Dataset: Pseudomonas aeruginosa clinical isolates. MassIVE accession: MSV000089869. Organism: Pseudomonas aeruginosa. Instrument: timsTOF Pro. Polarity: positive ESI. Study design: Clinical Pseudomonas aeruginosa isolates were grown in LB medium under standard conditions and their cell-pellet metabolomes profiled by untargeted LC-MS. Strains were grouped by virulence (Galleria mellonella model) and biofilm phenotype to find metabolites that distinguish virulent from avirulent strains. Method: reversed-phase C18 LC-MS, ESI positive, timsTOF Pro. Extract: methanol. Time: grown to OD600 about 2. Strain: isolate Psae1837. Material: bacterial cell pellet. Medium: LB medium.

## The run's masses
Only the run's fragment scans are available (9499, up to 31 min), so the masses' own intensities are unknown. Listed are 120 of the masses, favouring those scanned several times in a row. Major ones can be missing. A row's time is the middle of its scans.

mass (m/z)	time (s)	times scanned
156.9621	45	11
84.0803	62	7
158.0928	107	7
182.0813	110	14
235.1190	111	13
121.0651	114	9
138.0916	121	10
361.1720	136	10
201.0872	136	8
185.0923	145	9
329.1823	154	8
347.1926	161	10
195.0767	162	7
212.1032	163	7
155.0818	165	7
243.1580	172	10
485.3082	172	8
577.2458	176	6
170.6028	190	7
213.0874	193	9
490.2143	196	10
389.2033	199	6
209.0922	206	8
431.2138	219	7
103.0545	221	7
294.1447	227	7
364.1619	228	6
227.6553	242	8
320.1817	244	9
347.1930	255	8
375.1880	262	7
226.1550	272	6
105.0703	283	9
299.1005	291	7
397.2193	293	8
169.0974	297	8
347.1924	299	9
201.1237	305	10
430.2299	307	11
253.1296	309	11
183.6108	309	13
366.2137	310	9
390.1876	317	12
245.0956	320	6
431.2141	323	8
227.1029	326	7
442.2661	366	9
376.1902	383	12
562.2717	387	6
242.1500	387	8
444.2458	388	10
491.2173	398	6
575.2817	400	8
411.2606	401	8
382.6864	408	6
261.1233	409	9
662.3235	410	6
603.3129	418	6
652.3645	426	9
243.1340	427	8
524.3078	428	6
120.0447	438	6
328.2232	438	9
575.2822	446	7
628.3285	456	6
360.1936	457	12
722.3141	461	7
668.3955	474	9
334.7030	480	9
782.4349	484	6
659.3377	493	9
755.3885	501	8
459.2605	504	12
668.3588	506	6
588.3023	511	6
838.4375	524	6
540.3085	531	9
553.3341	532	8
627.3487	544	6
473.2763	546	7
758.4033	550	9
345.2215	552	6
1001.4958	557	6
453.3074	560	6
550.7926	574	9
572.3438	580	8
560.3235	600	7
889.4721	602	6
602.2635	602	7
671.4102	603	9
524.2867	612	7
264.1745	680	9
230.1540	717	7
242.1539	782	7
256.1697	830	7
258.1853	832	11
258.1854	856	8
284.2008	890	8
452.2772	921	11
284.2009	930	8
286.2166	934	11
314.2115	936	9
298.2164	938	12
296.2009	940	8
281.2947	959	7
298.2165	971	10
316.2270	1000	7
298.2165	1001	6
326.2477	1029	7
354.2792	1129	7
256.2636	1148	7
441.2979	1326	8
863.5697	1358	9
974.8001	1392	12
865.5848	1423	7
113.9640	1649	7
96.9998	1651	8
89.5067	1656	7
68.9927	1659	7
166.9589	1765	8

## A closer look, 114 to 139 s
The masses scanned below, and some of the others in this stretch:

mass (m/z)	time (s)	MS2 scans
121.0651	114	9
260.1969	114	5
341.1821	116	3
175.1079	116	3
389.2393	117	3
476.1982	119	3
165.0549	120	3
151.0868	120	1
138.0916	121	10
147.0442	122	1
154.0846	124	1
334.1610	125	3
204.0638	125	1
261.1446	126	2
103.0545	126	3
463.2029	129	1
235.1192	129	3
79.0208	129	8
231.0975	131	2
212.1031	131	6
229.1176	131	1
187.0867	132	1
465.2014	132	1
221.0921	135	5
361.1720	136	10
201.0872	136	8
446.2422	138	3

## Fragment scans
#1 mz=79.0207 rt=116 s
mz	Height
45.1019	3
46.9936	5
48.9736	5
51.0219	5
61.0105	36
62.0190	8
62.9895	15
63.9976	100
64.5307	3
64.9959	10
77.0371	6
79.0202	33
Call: [M+H]+ of C2H6OS, probably Dimethyl sulfoxide, C[S+](C)[O-].
Assigned peaks: m/z 62.9895 CH3OS+ (loss of CH4) | m/z 61.0105 C2H5S+ (loss of H2O) | m/z 48.9736 HOS+ (loss of C2H6)
Possible structures for C2H6OS [M+H]+ (probability): Dimethyl sulfoxide, C[S+](C)[O-] (78%) | other (22%)

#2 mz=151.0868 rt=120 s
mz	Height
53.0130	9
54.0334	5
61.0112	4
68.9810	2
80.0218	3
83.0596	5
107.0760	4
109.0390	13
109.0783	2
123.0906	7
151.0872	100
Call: Tentative composition C8H11N2O+.
Assigned peaks: m/z 151.0872 C8H11N2O+ (precursor) | m/z 109.0390 C5H5N2O+ (loss of C3H6) | m/z 83.0596 C4H7N2+ (loss of C4H4O) | m/z 54.0334 C3H4N+ (loss of C5H7NO) | m/z 53.0130 C2HN2+ (loss of C6H10O)
Possible structures for C8H10N2O [M+H]+ (probability): 3-methyl-6,7-dihydro-5H-imidazo[1,2-a]pyridin-8-one, Cc1cnc2n1CCCC2=O (11%) | 1-(1-methylimidazol-4-yl)but-3-en-1-one, C=CCC(=O)c1cn(C)cn1 (5%) | 7-methyl-7,8-dihydro-6H-pyrano[3,2-d]pyrimidine, CC1COc2cncnc2C1 (4%) | other (80%)

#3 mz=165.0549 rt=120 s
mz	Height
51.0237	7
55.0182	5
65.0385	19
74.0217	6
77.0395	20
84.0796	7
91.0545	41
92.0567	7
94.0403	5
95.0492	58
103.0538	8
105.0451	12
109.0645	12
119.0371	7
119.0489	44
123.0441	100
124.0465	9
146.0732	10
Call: The ion is C9H9O3+.
Assigned peaks: m/z 123.0441 C7H7O2+ (loss of C2H2O) | m/z 119.0489 C8H7O+ (loss of CH2O2) | m/z 109.0645 C7H9O+ (loss of C2O2) | m/z 103.0538 C8H7+ (loss of CH2O3) | m/z 95.0492 C6H7O+ (loss of C3H2O2) | m/z 91.0545 C7H7+ (loss of C2H2O3) | m/z 77.0395 C6H5+ (loss of C3H4O3) | m/z 65.0385 C5H5+ (loss of C4H4O3) | m/z 55.0182 C3H3O+ (loss of C6H6O2) | m/z 51.0237 C4H3+ (loss of C5H6O3)

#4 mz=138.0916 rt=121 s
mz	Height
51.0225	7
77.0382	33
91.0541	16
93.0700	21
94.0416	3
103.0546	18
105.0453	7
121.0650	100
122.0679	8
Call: Tyramine, C8H11NO, [M+H]+, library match (level 2). SMILES NCCc1ccc(O)cc1 The spectrum does not separate it from m-Tyramine (NCCc1cccc(O)c1).
Assigned peaks: m/z 121.0650 C8H9O+ (loss of NH3) | m/z 103.0546 C8H7+ (loss of H2O + NH3) | m/z 93.0700 C7H9+ (loss of CH3NO) | m/z 91.0541 C7H7+ (loss of CH5NO) | m/z 77.0382 C6H5+ (loss of C2H7NO)

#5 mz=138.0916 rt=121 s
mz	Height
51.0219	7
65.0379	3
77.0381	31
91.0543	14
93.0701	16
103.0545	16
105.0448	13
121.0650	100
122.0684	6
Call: Level 2: Tyramine | C8H11NO | [M+H]+ | NCCc1ccc(O)cc1 The isomer Phenylethanolamine (NCC(O)c1ccccc1) fits about as well.
Assigned peaks: m/z 121.0650 C8H9O+ (loss of NH3) | m/z 103.0545 C8H7+ (loss of H2O + NH3) | m/z 93.0701 C7H9+ (loss of CH3NO) | m/z 91.0543 C7H7+ (loss of CH5NO) | m/z 77.0381 C6H5+ (loss of C2H7NO)

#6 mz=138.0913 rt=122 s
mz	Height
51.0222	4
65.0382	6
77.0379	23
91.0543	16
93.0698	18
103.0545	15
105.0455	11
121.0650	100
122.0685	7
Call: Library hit: Tyramine; C8H11NO; [M+H]+; NCCc1ccc(O)cc1. Could also be m-Tyramine (NCCc1cccc(O)c1). Compound class: Benzene and substituted derivatives.
Assigned peaks: m/z 121.0650 C8H9O+ (loss of NH3) | m/z 103.0545 C8H7+ (loss of H2O + NH3) | m/z 93.0698 C7H9+ (loss of CH3NO) | m/z 91.0543 C7H7+ (loss of CH5NO) | m/z 77.0379 C6H5+ (loss of C2H7NO) | m/z 65.0382 C5H5+ (loss of C3H7NO) | m/z 51.0222 C4H3+ (loss of C4H9NO)

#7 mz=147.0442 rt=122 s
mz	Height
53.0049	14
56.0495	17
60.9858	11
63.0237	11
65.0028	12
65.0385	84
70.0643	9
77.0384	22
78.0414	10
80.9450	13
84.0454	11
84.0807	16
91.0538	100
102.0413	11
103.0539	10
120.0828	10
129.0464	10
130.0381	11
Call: Fragments with one fitting formula: 103.0539 C8H7+, 91.0538 C7H7+, 84.0807 C5H10N+, 77.0384 C6H5+, 65.0385 C5H5+, 63.0237 C5H3+, 56.0495 C3H6N+. Formula: undetermined. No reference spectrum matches.

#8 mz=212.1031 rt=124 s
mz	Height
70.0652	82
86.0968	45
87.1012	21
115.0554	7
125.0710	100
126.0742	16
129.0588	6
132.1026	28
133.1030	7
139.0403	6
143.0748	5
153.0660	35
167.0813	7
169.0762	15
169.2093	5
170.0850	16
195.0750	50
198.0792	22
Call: Likely formula C9H13N3O3 ([M+H]+, ion C9H14N3O3+). Class: Carboxylic acids and derivatives.
Assigned peaks: m/z 167.0813 C8H11N2O2+ (loss of CH3NO) | m/z 153.0660 C7H9N2O2+ (loss of C2H5NO) | m/z 125.0710 C6H9N2O+ (loss of C3H5NO2) | m/z 86.0968 C5H12N+ (loss of C4H2N2O3) | m/z 70.0652 C4H8N+ (loss of C5H6N2O3)
Possible structures for C9H13N3O3 [M+H]+ (probability): NC(=O)CC1NC(=O)C2CCCN2C1=O (in silico) (13%) | other (87%)

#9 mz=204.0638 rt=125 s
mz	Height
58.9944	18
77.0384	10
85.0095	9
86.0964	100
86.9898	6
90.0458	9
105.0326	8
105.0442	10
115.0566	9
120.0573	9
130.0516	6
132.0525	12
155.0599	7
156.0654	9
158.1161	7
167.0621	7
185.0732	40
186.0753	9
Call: Fragments with one fitting formula: 77.0384 C6H5+. Formula: undetermined. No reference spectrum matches.

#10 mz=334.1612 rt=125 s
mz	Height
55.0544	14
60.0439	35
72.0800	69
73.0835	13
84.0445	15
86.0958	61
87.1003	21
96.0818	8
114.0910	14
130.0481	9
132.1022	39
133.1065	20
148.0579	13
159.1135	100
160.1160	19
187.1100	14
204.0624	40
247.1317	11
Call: Tentatively Ser-Val-Glu, CC(C)C(NC(=O)C(N)CO)C(=O)NC(CCC(=O)O)C(=O)O or a related isomer (C13H23N3O7, [M+H]+). Class: Polypeptides.
Assigned peaks: m/z 204.0624 C6H10N3O5+ (loss of C7H14O2) | m/z 187.1100 C11H13N3+• | m/z 159.1135 C7H15N2O2+ (loss of C6H9NO5) | m/z 132.1022 C6H14NO2+ | m/z 114.0910 C6H12NO+ | m/z 96.0818 C6H10N+ | m/z 86.0958 C5H12N+ | m/z 84.0445 C4H6NO+ | m/z 72.0800 C4H10N+ | m/z 60.0439 C2H6NO+ | m/z 55.0544 C4H7+

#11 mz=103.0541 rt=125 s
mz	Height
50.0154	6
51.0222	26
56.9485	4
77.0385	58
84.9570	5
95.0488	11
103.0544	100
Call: The ion is C8H7+.
Assigned peaks: m/z 103.0544 C8H7+ (precursor) | m/z 77.0385 C6H5+ (loss of C2H2) | m/z 51.0222 C4H3+ (loss of C4H4) | m/z 50.0154 C4H2+•

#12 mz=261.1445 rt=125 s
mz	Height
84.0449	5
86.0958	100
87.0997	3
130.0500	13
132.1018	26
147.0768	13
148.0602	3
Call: Likely formula C11H20N2O5 ([M+H]+, ion C11H21N2O5+). Class: Carboxylic acids and derivatives.
Assigned peaks: m/z 147.0768 C5H11N2O3+ (loss of C6H10O2) | m/z 132.1018 C6H14NO2+ (loss of C5H7NO3) | m/z 130.0500 C5H8NO3+ (loss of C6H13NO2) | m/z 86.0958 C5H12N+ (loss of C6H9NO5) | m/z 84.0449 C4H6NO+ (loss of C7H15NO4)
Possible structures for C11H20N2O5 [M+H]+ (probability): gamma-Glutamylleucine, CC(C)CC(NC(=O)CCC(N)C(=O)O)C(=O)O (22%) | gamma-Glu-Ile, CCC(C)C(NC(=O)CCC(N)C(=O)O)C(=O)O (9%) | 2-[[(4S)-4-amino-4-carboxybutanoyl]amino]hexanoic acid, CCCCC(NC(=O)CCC(N)C(=O)O)C(=O)O (5%) | Glu-Leu, CC(C)CC(NC(=O)C(N)CCC(=O)O)C(=O)O (4%) | other (60%)

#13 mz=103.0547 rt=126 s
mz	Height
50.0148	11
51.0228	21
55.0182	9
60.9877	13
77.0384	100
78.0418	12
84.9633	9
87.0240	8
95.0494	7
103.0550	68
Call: The ion is C8H7+. A better scan would help confirm this.
Assigned peaks: m/z 103.0550 C8H7+ (precursor) | m/z 77.0384 C6H5+ (loss of C2H2) | m/z 51.0228 C4H3+ (loss of C4H4) | m/z 50.0148 C4H2+•

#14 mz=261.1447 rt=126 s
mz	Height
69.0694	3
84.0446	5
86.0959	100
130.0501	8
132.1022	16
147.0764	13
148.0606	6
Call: Formula C11H20N2O5, ion [M+H]+. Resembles Leu-Glu (CC(C)CC(N)C(=O)NC(CCC(=O)O)C(=O)O) but not peak for peak; possibly an isomer. The spectrum does not separate it from Isoleucylglutamate (CCC(C)C(N)C(=O)NC(CCC(=O)O)C(=O)O). Compound class: Organic acids and derivatives / Carboxylic acids and derivatives.
Assigned peaks: m/z 148.0606 C5H10NO4+ (loss of C6H11NO) | m/z 147.0764 C5H11N2O3+ (loss of C6H10O2) | m/z 130.0501 C5H8NO3+ (loss of C6H13NO2) | m/z 86.0959 C5H12N+ (loss of C6H9NO5) | m/z 84.0446 C4H6NO+ (loss of C7H15NO4) | m/z 69.0694 C5H9+ (loss of C6H12N2O5)

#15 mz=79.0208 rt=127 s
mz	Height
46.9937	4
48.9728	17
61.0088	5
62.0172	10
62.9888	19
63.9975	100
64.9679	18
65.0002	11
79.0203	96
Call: [M+H]+ of C2H6OS, probably Dimethyl sulfoxide, C[S+](C)[O-]. A better scan would help confirm this.
Possible structures for C2H6OS [M+H]+ (probability): Dimethyl sulfoxide, C[S+](C)[O-] (84%) | other (16%)

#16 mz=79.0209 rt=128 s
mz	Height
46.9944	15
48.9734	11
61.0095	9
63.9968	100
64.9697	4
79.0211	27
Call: The ion is C2H7OS+. A better scan would help confirm this.

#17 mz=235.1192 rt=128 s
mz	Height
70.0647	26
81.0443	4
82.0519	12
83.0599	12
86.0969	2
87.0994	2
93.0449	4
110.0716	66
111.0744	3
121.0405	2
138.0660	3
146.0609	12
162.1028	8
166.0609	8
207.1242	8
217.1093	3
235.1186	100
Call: [M+H]+ of Cyclo(his-pro) (C11H14N4O2); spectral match. O=C1NC(Cc2cnc[nH]2)C(=O)N2CCCC12.
Assigned peaks: m/z 235.1186 C11H15N4O2+ (precursor) | m/z 217.1093 C11H13N4O+ (loss of H2O) | m/z 207.1242 C10H15N4O+ (loss of CO) | m/z 166.0609 C7H8N3O2+ (loss of C4H7N) | m/z 162.1028 C9H12N3+ (loss of C2H3NO2) | m/z 138.0660 C6H8N3O+ (loss of C5H7NO) | m/z 121.0405 C6H5N2O+ (loss of C5H10N2O) | m/z 110.0716 C5H8N3+ (loss of C6H7NO2) | m/z 93.0449 C5H5N2+ (loss of C6H10N2O2) | m/z 83.0599 C4H7N2+ (loss of C7H8N2O2) | m/z 81.0443 C4H5N2+ (loss of C7H10N2O2) | m/z 70.0647 C4H8N+ (loss of C7H7N3O2)

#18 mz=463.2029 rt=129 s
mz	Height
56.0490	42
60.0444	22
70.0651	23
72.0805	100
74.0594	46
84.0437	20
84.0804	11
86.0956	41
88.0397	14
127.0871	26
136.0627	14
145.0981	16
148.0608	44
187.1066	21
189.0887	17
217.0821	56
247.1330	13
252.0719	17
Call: Likely formula C18H30N4O10 ([M+H]+, ion C18H31N4O10+). A better scan would help confirm this.
Assigned peaks: m/z 252.0719 C8H14NO8+ | m/z 247.1330 C15H19O3+ | m/z 217.0821 C8H13N2O5+ | m/z 148.0608 C5H10NO4+ | m/z 145.0981 C6H13N2O2+ | m/z 136.0627 C7H8N2O+• | m/z 127.0871 C6H11N2O+ | m/z 88.0397 C3H6NO2+ | m/z 86.0956 C5H12N+ | m/z 84.0804 C5H10N+ | m/z 84.0437 C4H6NO+ | m/z 74.0594 C3H8NO+ | m/z 72.0805 C4H10N+ | m/z 70.0651 C4H8N+ | m/z 60.0444 C2H6NO+ | m/z 56.0490 C3H6N+

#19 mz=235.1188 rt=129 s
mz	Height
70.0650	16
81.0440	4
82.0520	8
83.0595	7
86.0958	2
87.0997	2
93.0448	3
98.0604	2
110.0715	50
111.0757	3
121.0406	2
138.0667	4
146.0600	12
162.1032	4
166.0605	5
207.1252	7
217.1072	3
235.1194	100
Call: [M+H]+, C11H14N4O2, O=C1NC(Cc2cnc[nH]2)C(=O)N2CCCC12, Cyclo(his-pro) [level 2]. Class: Carboxylic acids and derivatives.
Assigned peaks: m/z 235.1194 C11H15N4O2+ (precursor) | m/z 207.1252 C10H15N4O+ (loss of CO) | m/z 166.0605 C7H8N3O2+ (loss of C4H7N) | m/z 162.1032 C9H12N3+ (loss of C2H3NO2) | m/z 138.0667 C6H8N3O+ (loss of C5H7NO) | m/z 121.0406 C6H5N2O+ (loss of C5H10N2O) | m/z 110.0715 C5H8N3+ (loss of C6H7NO2) | m/z 98.0604 C5H8NO+ (loss of C6H7N3O) | m/z 93.0448 C5H5N2+ (loss of C6H10N2O2) | m/z 81.0440 C4H5N2+ (loss of C7H10N2O2) | m/z 70.0650 C4H8N+ (loss of C7H7N3O2)

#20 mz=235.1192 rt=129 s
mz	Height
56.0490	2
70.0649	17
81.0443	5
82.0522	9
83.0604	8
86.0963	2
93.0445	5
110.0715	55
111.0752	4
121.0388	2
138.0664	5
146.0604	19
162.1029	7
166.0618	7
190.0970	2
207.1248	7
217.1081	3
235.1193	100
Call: Level 2: Cyclo(his-pro) | C11H14N4O2 | [M+H]+ | C12CCCN1C(=O)C(Cc1cnc[nH]1)NC2=O.
Assigned peaks: m/z 235.1193 C11H15N4O2+ (precursor) | m/z 217.1081 C11H13N4O+ (loss of H2O) | m/z 207.1248 C10H15N4O+ (loss of CO) | m/z 190.0970 C10H12N3O+ (loss of CH3NO) | m/z 166.0618 C7H8N3O2+ (loss of C4H7N) | m/z 162.1029 C9H12N3+ (loss of C2H3NO2) | m/z 138.0664 C6H8N3O+ (loss of C5H7NO) | m/z 121.0388 C6H5N2O+ (loss of C5H10N2O) | m/z 110.0715 C5H8N3+ (loss of C6H7NO2) | m/z 93.0445 C5H5N2+ (loss of C6H10N2O2) | m/z 83.0604 C4H7N2+ (loss of C7H8N2O2) | m/z 81.0443 C4H5N2+ (loss of C7H10N2O2) | m/z 70.0649 C4H8N+ (loss of C7H7N3O2) | m/z 56.0490 C3H6N+ (loss of C8H9N3O2)

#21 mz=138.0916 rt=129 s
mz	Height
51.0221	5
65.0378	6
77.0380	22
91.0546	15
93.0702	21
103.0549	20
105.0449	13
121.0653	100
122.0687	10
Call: [M+H]+, C8H11NO, NCCc1ccc(O)cc1, Tyramine [level 2] Ambiguous: m-Tyramine (NCCc1cccc(O)c1) fits too. Class: Benzenoids > Benzene and substituted derivatives.
Assigned peaks: m/z 121.0653 C8H9O+ (loss of NH3) | m/z 103.0549 C8H7+ (loss of H2O + NH3) | m/z 93.0702 C7H9+ (loss of CH3NO) | m/z 91.0546 C7H7+ (loss of CH5NO) | m/z 77.0380 C6H5+ (loss of C2H7NO) | m/z 65.0378 C5H5+ (loss of C3H7NO) | m/z 51.0221 C4H3+ (loss of C4H9NO)

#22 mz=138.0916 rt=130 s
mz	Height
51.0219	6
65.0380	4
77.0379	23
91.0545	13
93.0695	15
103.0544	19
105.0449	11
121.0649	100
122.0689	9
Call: Tyramine, C8H11NO, [M+H]+, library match (level 2). SMILES NCCc1ccc(O)cc1 The spectrum does not separate it from Phenylethanolamine (NCC(O)c1ccccc1). Class: Benzene and substituted derivatives.
Assigned peaks: m/z 121.0649 C8H9O+ (loss of NH3) | m/z 103.0544 C8H7+ (loss of H2O + NH3) | m/z 93.0695 C7H9+ (loss of CH3NO) | m/z 91.0545 C7H7+ (loss of CH5NO) | m/z 77.0379 C6H5+ (loss of C2H7NO)

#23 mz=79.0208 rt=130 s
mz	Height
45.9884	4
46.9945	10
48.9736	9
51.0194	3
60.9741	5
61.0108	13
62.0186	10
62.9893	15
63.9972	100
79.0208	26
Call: [M+H]+ of C2H6OS, probably Dimethyl sulfoxide, C[S+](C)[O-].
Assigned peaks: m/z 79.0208 C2H7OS+ (precursor) | m/z 62.9893 CH3OS+ (loss of CH4) | m/z 61.0108 C2H5S+ (loss of H2O) | m/z 48.9736 HOS+ (loss of C2H6) | m/z 46.9945 CH3S+ (loss of CH4O)
Possible structures for C2H6OS [M+H]+ (probability): Dimethyl sulfoxide, C[S+](C)[O-] (78%) | other (22%)

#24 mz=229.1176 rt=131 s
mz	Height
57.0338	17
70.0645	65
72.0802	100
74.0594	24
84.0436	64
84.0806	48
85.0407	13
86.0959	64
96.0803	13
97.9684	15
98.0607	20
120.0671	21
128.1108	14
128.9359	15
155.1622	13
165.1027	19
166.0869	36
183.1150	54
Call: Tentative composition C10H17N2O4+.
Assigned peaks: m/z 166.0869 C9H12NO2+ (loss of CH5NO2) | m/z 165.1027 C9H13N2O+ (loss of CH2O2 + H2O) | m/z 98.0607 C5H8NO+ (loss of C5H9NO3) | m/z 96.0803 C6H10N+ (loss of C4H7NO4) | m/z 86.0959 C5H12N+ (loss of C5H5NO4) | m/z 85.0407 C3H5N2O+ (loss of C7H12O3) | m/z 84.0806 C5H10N+ (loss of C5H7NO4) | m/z 84.0436 C4H6NO+ (loss of C6H11NO3) | m/z 74.0594 C3H8NO+ (loss of C7H9NO3) | m/z 72.0802 C4H10N+ (loss of C6H7NO4) | m/z 70.0645 C4H8N+ (loss of C6H9NO4) | m/z 57.0338 C3H5O+ (loss of C7H12N2O3)
Possible structures for C10H16N2O4 [M+H]+ (probability): Pyroglutamylvaline, CC(C)C(NC(=O)C1CCC(=O)N1)C(=O)O (21%) | other (79%)

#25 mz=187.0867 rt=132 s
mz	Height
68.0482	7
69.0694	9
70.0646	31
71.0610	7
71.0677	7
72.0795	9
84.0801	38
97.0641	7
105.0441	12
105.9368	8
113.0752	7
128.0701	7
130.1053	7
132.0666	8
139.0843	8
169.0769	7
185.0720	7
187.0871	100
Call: Likely formula C11H10N2O ([M+H]+, ion C11H11N2O+).

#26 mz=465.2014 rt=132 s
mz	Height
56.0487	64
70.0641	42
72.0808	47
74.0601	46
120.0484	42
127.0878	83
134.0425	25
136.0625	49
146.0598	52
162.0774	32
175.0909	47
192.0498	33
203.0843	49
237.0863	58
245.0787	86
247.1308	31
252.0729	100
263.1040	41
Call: Fragments with one fitting formula: 74.0601 C3H8NO+, 72.0808 C4H10N+. Formula: undetermined. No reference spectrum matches.

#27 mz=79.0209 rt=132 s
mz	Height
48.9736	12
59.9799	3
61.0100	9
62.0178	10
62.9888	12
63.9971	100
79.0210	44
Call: [M+H]+ of C2H6OS, probably Dimethyl sulfoxide, C[S+](C)[O-].
Assigned peaks: m/z 79.0210 C2H7OS+ (precursor) | m/z 61.0100 C2H5S+ (loss of H2O) | m/z 48.9736 HOS+ (loss of C2H6)
Possible structures for C2H6OS [M+H]+ (probability): Dimethyl sulfoxide, C[S+](C)[O-] (78%) | other (22%)

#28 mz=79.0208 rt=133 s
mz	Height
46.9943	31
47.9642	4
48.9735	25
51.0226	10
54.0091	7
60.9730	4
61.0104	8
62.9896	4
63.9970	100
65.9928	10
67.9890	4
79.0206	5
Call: The ion is C2H7OS+. A better scan would help confirm this.
Assigned peaks: m/z 79.0206 C2H7OS+ (precursor) | m/z 62.9896 CH3OS+ (loss of CH4) | m/z 61.0104 C2H5S+ (loss of H2O) | m/z 48.9735 HOS+ (loss of C2H6) | m/z 46.9943 CH3S+ (loss of CH4O)

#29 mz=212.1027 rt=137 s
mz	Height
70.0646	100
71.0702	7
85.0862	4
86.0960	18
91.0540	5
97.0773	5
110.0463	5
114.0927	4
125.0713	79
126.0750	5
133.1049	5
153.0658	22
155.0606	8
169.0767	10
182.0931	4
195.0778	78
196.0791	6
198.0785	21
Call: Likely formula C9H13N3O3 ([M+H]+, ion C9H14N3O3+). Class: Carboxylic acids and derivatives. A better scan would help confirm this.
Assigned peaks: m/z 182.0931 C8H12N3O2+ (loss of CH2O) | m/z 153.0658 C7H9N2O2+ (loss of C2H5NO) | m/z 125.0713 C6H9N2O+ (loss of C3H5NO2) | m/z 91.0540 C7H7+ (loss of C2H7N3O3) | m/z 86.0960 C5H12N+ (loss of C4H2N2O3) | m/z 70.0646 C4H8N+ (loss of C5H6N2O3)
Possible structures for C9H13N3O3 [M+H]+ (probability): NC(=O)CC1NC(=O)C2CCCN2C1=O (in silico) (12%) | other (88%)

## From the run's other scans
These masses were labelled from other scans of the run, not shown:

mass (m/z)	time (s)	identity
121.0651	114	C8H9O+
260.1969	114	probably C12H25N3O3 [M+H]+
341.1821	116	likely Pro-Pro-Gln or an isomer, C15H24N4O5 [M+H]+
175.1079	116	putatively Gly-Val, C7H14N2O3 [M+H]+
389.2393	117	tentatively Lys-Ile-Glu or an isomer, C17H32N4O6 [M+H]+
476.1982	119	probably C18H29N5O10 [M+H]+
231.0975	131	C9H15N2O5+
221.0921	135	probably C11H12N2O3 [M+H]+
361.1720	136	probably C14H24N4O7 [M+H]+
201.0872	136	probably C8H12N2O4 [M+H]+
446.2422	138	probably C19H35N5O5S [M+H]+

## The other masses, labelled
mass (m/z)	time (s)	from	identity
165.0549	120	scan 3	C9H9O3+
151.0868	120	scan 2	tentatively C8H11N2O+
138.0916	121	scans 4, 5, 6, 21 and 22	putatively Tyramine or an isomer, C8H11NO [M+H]+
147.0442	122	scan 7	unassigned
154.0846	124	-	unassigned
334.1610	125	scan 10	tentatively Ser-Val-Glu or an isomer, C13H23N3O7 [M+H]+
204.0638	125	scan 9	unassigned
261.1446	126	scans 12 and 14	tentatively Leu-Glu or an isomer, C11H20N2O5 [M+H]+
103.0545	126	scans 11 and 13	C8H7+
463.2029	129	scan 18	probably C18H30N4O10 [M+H]+
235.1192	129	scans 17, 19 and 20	putatively Cyclo(his-pro), C11H14N4O2 [M+H]+
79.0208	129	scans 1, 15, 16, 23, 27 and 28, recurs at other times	likely Dimethyl sulfoxide, C2H6OS [M+H]+, usually a lab contaminant (perhaps background, or a peak's tail)
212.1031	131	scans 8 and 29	probably C9H13N3O3 [M+H]+
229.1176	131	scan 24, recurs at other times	tentatively C10H17N2O4+ (perhaps background, or a peak's tail)
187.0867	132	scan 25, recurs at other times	probably C11H10N2O [M+H]+ (perhaps background, or a peak's tail)
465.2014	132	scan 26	unassigned